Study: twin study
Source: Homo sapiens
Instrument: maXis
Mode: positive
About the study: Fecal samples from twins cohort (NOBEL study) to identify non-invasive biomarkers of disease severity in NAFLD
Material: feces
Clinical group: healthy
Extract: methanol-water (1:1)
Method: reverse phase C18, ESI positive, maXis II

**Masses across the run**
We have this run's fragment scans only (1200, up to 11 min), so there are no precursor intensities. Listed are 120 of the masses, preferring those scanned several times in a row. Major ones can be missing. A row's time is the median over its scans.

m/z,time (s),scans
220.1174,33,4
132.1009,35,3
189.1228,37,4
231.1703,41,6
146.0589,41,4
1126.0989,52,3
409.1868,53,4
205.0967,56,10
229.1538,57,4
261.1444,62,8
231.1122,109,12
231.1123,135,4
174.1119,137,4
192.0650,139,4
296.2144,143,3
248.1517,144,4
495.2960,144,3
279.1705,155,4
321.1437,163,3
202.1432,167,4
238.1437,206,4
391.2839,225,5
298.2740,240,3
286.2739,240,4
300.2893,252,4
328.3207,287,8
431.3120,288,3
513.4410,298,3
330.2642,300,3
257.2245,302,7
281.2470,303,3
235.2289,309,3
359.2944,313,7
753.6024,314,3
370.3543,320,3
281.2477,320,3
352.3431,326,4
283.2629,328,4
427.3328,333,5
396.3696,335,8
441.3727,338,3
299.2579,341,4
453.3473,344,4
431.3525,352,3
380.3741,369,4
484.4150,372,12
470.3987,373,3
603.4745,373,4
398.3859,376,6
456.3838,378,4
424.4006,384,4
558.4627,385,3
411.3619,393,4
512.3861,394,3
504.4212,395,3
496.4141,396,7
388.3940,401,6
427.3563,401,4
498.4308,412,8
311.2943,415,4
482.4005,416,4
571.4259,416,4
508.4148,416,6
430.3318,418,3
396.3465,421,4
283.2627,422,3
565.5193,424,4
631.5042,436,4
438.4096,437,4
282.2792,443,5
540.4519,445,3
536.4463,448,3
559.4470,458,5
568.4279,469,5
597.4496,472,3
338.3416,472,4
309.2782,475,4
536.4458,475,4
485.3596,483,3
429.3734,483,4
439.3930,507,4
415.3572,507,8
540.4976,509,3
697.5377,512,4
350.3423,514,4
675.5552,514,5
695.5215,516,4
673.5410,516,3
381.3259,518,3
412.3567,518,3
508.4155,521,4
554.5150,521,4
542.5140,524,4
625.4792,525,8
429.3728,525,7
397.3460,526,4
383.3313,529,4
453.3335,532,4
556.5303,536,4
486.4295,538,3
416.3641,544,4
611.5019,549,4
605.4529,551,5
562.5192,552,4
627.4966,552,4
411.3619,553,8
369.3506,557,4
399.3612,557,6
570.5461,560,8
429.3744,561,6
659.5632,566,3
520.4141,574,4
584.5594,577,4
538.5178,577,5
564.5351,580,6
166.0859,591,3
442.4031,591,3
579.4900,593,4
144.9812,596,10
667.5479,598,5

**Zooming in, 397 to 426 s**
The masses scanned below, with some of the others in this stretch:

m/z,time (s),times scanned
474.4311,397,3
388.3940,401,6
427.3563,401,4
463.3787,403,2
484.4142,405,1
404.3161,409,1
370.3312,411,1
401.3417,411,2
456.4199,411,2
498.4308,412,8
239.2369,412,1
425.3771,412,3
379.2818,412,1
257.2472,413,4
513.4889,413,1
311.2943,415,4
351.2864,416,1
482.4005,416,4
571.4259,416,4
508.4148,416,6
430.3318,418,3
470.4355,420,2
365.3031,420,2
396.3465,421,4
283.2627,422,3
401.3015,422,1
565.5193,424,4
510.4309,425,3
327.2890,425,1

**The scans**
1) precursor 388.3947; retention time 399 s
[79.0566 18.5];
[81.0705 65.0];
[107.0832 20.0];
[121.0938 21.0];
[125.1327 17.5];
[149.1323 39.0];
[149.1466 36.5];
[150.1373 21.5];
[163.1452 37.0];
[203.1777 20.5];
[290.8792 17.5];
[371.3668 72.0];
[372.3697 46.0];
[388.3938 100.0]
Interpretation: Best ion formula, uncertain: C27H50N+.

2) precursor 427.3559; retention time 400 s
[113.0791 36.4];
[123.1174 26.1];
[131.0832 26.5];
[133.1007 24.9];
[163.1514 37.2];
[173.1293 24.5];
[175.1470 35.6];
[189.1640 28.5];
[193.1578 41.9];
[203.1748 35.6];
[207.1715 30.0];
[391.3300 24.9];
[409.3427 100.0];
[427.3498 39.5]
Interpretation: Ion formula C29H47O2+; adduct and structure open. Much of the strong signal is not assigned to this ion.

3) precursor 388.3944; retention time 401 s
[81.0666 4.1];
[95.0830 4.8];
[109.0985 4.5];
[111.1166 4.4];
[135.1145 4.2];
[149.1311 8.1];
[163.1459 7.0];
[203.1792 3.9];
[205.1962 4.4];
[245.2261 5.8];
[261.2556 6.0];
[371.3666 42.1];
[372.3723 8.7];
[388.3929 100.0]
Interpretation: Ion formula C27H50N+; adduct and structure open.
Peak assignments:
388.3929 precursor
371.3666 C27H47+
261.2556 C19H33+
245.2261 C18H29+
203.1792 C15H23+
149.1311 C11H17+
111.1166 C8H15+

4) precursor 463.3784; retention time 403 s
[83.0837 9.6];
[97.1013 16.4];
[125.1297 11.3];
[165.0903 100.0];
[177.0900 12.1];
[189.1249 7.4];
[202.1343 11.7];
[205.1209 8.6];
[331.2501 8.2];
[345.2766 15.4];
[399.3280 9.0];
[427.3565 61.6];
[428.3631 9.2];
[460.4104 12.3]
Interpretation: Best ion formula, uncertain: C29H51O4+.
Peak assignments:
427.3565 C29H47O2+
345.2766 C23H37O2+
205.1209 C13H17O2+
202.1343 C14H18O+•
177.0900 C11H13O2+
165.0903 C10H13O2+
97.1013 C7H13+

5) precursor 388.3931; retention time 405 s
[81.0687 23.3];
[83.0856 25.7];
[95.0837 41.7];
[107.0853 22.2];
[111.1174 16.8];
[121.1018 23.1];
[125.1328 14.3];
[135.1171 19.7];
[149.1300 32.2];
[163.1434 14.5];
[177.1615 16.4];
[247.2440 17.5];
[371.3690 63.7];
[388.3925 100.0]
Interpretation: Ion formula C27H50N+; adduct and structure open. This scan alone may not settle the call.

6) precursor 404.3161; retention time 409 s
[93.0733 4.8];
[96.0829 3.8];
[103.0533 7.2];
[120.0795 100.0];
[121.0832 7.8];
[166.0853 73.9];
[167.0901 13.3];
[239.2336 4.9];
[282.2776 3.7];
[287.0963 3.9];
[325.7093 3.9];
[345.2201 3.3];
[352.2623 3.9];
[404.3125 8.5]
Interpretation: [M+H]+ of C25H41NO3; probably Phe-C16:0, CCCCCCCCCCCCCCCC(=O)NC(Cc1ccccc1)C(=O)O or a near isomer.
Peak assignments:
404.3125 precursor
166.0853 C9H12NO2+
120.0795 C8H10N+
103.0533 C8H7+

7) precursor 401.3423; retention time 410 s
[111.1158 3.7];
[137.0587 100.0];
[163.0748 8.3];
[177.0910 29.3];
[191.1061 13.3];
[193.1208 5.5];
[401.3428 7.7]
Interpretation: Ion formula C27H45O2+; adduct and structure open.
Peak assignments:
401.3428 precursor
193.1208 C12H17O2+
191.1061 C12H15O2+
163.0748 C10H11O2+
137.0587 C8H9O2+

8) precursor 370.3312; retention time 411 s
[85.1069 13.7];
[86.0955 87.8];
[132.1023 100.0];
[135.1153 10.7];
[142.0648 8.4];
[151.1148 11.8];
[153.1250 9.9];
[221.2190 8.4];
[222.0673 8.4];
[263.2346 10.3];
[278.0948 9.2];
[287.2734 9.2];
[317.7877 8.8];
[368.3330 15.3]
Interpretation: Ion formula C22H44NO3+; adduct and structure open.

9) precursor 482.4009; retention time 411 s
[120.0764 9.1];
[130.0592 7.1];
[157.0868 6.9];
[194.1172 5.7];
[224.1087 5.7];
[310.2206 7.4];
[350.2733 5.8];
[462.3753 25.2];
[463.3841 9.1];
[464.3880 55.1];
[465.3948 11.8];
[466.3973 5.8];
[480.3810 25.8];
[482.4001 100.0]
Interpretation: Precursor loses H2O to 464.3880.

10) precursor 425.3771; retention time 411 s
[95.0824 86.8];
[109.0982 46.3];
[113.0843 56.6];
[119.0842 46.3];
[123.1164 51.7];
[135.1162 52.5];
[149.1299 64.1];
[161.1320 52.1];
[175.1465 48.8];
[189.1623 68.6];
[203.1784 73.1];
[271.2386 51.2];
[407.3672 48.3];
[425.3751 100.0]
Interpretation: Ion formula C30H49O+; adduct and structure open.

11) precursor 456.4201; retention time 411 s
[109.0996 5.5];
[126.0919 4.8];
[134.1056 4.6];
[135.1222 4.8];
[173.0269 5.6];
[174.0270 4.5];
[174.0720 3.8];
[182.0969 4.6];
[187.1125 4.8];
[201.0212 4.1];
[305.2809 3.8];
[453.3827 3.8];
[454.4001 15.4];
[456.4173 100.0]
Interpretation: Best ion formula, uncertain: C31H54NO+.

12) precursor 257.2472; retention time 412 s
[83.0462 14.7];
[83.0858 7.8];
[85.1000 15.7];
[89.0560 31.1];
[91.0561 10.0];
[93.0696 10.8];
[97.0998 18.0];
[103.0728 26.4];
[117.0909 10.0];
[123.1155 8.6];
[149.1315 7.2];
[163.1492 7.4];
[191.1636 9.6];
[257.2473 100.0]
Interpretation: Ion formula C16H33O2+; adduct and structure open.

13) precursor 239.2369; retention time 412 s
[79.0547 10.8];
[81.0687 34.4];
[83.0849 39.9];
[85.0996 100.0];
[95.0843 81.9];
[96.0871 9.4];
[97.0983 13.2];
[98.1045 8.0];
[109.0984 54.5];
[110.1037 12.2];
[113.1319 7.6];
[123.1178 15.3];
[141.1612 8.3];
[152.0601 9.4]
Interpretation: Ion formula C16H31O+; adduct and structure open. This scan alone may not settle the call.

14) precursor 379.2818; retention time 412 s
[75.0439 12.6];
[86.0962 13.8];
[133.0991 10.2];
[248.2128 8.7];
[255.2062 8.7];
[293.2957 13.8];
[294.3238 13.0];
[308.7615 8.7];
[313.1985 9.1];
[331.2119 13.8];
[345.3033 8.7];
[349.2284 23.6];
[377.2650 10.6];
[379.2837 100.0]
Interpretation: Small ions: 86.0962 C5H12N+, 75.0439 C3H7O2+.

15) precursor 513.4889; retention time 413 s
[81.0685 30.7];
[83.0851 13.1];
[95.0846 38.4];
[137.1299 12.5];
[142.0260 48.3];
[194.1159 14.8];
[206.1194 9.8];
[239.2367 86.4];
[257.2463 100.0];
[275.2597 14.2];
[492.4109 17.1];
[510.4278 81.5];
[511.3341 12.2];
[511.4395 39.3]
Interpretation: Best ion formula, uncertain: C32H65O4+.
Peak assignments:
257.2463 C16H33O2+
239.2367 C16H31O+
95.0846 C7H11+
83.0851 C6H11+
81.0685 C6H9+

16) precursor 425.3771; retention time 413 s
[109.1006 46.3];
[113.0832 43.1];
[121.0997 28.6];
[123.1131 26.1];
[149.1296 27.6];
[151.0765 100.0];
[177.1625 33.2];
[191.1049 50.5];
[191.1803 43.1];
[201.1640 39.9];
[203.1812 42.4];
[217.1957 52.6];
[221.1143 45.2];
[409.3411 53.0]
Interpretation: Ion formula C30H49O+; adduct and structure open. Much of the strong signal is not assigned to this ion.

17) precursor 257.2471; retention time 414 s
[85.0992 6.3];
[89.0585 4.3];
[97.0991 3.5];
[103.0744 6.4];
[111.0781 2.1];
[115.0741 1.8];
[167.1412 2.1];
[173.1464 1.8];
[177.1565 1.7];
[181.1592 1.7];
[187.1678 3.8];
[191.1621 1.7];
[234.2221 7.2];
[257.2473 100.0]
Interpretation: Ion formula C16H33O2+; adduct and structure open.

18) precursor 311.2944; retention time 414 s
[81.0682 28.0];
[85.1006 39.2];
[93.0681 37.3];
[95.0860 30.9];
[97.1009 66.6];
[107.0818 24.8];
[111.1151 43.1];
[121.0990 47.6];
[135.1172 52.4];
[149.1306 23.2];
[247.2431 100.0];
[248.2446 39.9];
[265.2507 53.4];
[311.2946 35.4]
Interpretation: Ion formula C20H39O2+; adduct and structure open. This scan alone may not settle the call.

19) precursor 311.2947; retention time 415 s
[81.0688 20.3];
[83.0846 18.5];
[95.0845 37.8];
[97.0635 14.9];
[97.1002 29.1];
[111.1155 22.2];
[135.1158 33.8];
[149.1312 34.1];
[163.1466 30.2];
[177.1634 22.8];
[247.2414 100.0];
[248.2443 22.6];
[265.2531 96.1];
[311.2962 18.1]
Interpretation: Likely formula C20H38O2 ([M+H]+, ion C20H39O2+).
Peak assignments:
311.2962 precursor
247.2414 C18H31+
163.1466 C12H19+
149.1312 C11H17+
135.1158 C10H15+
111.1155 C8H15+
97.1002 C7H13+
97.0635 C6H9O+
95.0845 C7H11+
83.0846 C6H11+
81.0688 C6H9+

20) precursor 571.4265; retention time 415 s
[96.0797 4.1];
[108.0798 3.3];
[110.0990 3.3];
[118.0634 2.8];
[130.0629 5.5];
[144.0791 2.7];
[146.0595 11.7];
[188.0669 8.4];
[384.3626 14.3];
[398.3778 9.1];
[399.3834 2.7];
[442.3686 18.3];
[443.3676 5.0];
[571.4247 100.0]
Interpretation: Small ions: 144.0791 C10H10N+, 108.0798 C7H10N+, 96.0797 C6H10N+.

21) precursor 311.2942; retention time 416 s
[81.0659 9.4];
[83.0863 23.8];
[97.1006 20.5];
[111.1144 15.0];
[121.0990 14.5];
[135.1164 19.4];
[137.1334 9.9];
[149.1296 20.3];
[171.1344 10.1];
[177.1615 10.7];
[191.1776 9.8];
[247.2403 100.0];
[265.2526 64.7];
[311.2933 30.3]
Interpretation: Ion formula C20H39O2+; adduct and structure open. This scan alone may not settle the call.

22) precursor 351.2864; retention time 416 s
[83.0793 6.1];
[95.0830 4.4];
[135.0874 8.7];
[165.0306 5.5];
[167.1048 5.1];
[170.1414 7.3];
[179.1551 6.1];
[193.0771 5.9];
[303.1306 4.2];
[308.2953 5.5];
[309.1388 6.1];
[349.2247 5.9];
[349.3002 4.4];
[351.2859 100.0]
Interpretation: Ion formula C20H40NaO3+; adduct and structure open. This ion alone may not settle the call.

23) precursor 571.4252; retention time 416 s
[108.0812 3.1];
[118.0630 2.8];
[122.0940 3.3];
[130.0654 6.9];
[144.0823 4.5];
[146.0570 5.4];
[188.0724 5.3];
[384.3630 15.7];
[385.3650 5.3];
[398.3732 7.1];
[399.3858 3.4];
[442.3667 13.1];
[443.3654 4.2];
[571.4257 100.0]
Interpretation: No annotation.

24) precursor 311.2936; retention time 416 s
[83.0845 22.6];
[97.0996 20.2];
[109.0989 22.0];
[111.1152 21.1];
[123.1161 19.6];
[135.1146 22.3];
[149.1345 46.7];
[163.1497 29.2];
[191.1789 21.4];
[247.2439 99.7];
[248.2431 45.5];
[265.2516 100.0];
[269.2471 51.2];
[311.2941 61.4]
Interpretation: Likely formula C20H38O2 ([M+H]+, ion C20H39O2+).

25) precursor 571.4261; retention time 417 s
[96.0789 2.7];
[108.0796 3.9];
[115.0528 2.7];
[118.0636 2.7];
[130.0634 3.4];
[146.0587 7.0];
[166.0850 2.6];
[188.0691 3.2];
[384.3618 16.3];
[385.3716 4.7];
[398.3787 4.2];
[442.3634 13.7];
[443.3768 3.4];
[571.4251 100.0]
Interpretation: Small ions: 118.0636 C8H8N+, 115.0528 C9H7+, 108.0796 C7H10N+.

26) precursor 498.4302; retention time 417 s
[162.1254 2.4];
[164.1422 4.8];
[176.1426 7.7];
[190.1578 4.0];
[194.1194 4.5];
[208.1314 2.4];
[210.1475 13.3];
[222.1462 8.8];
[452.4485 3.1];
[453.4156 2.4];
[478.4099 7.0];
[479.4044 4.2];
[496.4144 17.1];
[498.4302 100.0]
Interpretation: Small ions: 164.1422 C11H18N+.

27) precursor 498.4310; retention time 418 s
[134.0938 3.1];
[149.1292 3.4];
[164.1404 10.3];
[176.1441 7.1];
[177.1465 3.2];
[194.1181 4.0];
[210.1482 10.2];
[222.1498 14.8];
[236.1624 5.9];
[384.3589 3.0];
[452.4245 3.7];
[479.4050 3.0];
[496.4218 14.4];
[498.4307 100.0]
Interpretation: Precursor loses CH2O2 to 452.4245.

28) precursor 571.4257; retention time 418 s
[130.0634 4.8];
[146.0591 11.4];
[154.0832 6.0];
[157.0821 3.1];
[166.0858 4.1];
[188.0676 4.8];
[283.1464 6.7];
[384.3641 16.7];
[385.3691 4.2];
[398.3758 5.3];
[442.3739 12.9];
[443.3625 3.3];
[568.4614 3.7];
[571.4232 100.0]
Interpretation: No confident match or formula.

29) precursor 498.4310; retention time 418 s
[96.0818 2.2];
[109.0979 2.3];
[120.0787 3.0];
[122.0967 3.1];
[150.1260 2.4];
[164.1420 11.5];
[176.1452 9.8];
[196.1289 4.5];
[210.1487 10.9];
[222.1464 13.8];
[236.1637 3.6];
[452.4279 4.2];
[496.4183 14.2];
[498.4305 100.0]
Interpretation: Small ions: 164.1420 C11H18N+, 150.1260 C10H16N+.

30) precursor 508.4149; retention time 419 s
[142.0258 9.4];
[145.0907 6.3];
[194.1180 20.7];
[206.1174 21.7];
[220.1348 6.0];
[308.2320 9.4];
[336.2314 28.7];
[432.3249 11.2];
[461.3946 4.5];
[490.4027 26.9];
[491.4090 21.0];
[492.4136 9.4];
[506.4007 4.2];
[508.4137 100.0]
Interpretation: Best ion formula, uncertain: C34H54NO2+.

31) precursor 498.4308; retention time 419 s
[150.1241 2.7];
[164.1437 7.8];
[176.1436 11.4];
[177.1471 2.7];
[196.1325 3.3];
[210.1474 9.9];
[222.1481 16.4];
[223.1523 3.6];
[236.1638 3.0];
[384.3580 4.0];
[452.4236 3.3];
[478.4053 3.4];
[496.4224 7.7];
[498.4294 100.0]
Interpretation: Precursor loses CH2O2 to 452.4236.

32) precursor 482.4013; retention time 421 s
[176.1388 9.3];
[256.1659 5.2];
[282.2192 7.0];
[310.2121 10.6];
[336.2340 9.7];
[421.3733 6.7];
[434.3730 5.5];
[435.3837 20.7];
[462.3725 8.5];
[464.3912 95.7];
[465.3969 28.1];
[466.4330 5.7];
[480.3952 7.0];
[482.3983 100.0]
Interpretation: Candidate ion formulas, none certain: C29H56NO2S+ 0.24.

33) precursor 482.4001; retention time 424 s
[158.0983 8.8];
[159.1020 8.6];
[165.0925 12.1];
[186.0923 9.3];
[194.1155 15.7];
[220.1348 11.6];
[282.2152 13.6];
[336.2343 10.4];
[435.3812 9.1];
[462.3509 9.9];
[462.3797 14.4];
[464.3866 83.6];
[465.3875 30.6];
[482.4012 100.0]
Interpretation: Precursor loses H2O to 464.3866.

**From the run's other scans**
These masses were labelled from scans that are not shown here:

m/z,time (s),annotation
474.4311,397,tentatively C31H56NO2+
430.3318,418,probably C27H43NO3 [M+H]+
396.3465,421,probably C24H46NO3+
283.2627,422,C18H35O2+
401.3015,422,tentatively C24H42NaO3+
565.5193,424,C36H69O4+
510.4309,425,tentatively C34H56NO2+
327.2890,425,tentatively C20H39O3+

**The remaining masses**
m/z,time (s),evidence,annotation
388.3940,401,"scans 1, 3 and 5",tentatively C27H50N+
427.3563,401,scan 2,probably C29H47O2+ (the spectrum may be mixed)
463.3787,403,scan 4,tentatively C29H51O4+
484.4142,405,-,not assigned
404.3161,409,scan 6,"likely Phe-C16:0 or an isomer, C25H41NO3 [M+H]+"
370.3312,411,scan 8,probably C22H44NO3+
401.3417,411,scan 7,C27H45O2+
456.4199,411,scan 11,tentatively C31H54NO+
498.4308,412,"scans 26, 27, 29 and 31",not assigned
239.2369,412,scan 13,probably C16H31O+
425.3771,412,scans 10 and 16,probably C30H49O+
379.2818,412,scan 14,not assigned
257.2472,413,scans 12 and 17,probably C16H33O2+
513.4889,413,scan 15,tentatively C32H65O4+
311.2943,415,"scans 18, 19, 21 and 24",probably C20H38O2 [M+H]+
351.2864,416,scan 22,probably C20H40NaO3+
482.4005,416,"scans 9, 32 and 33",not assigned
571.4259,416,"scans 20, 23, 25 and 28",not assigned
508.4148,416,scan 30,tentatively C34H54NO2+
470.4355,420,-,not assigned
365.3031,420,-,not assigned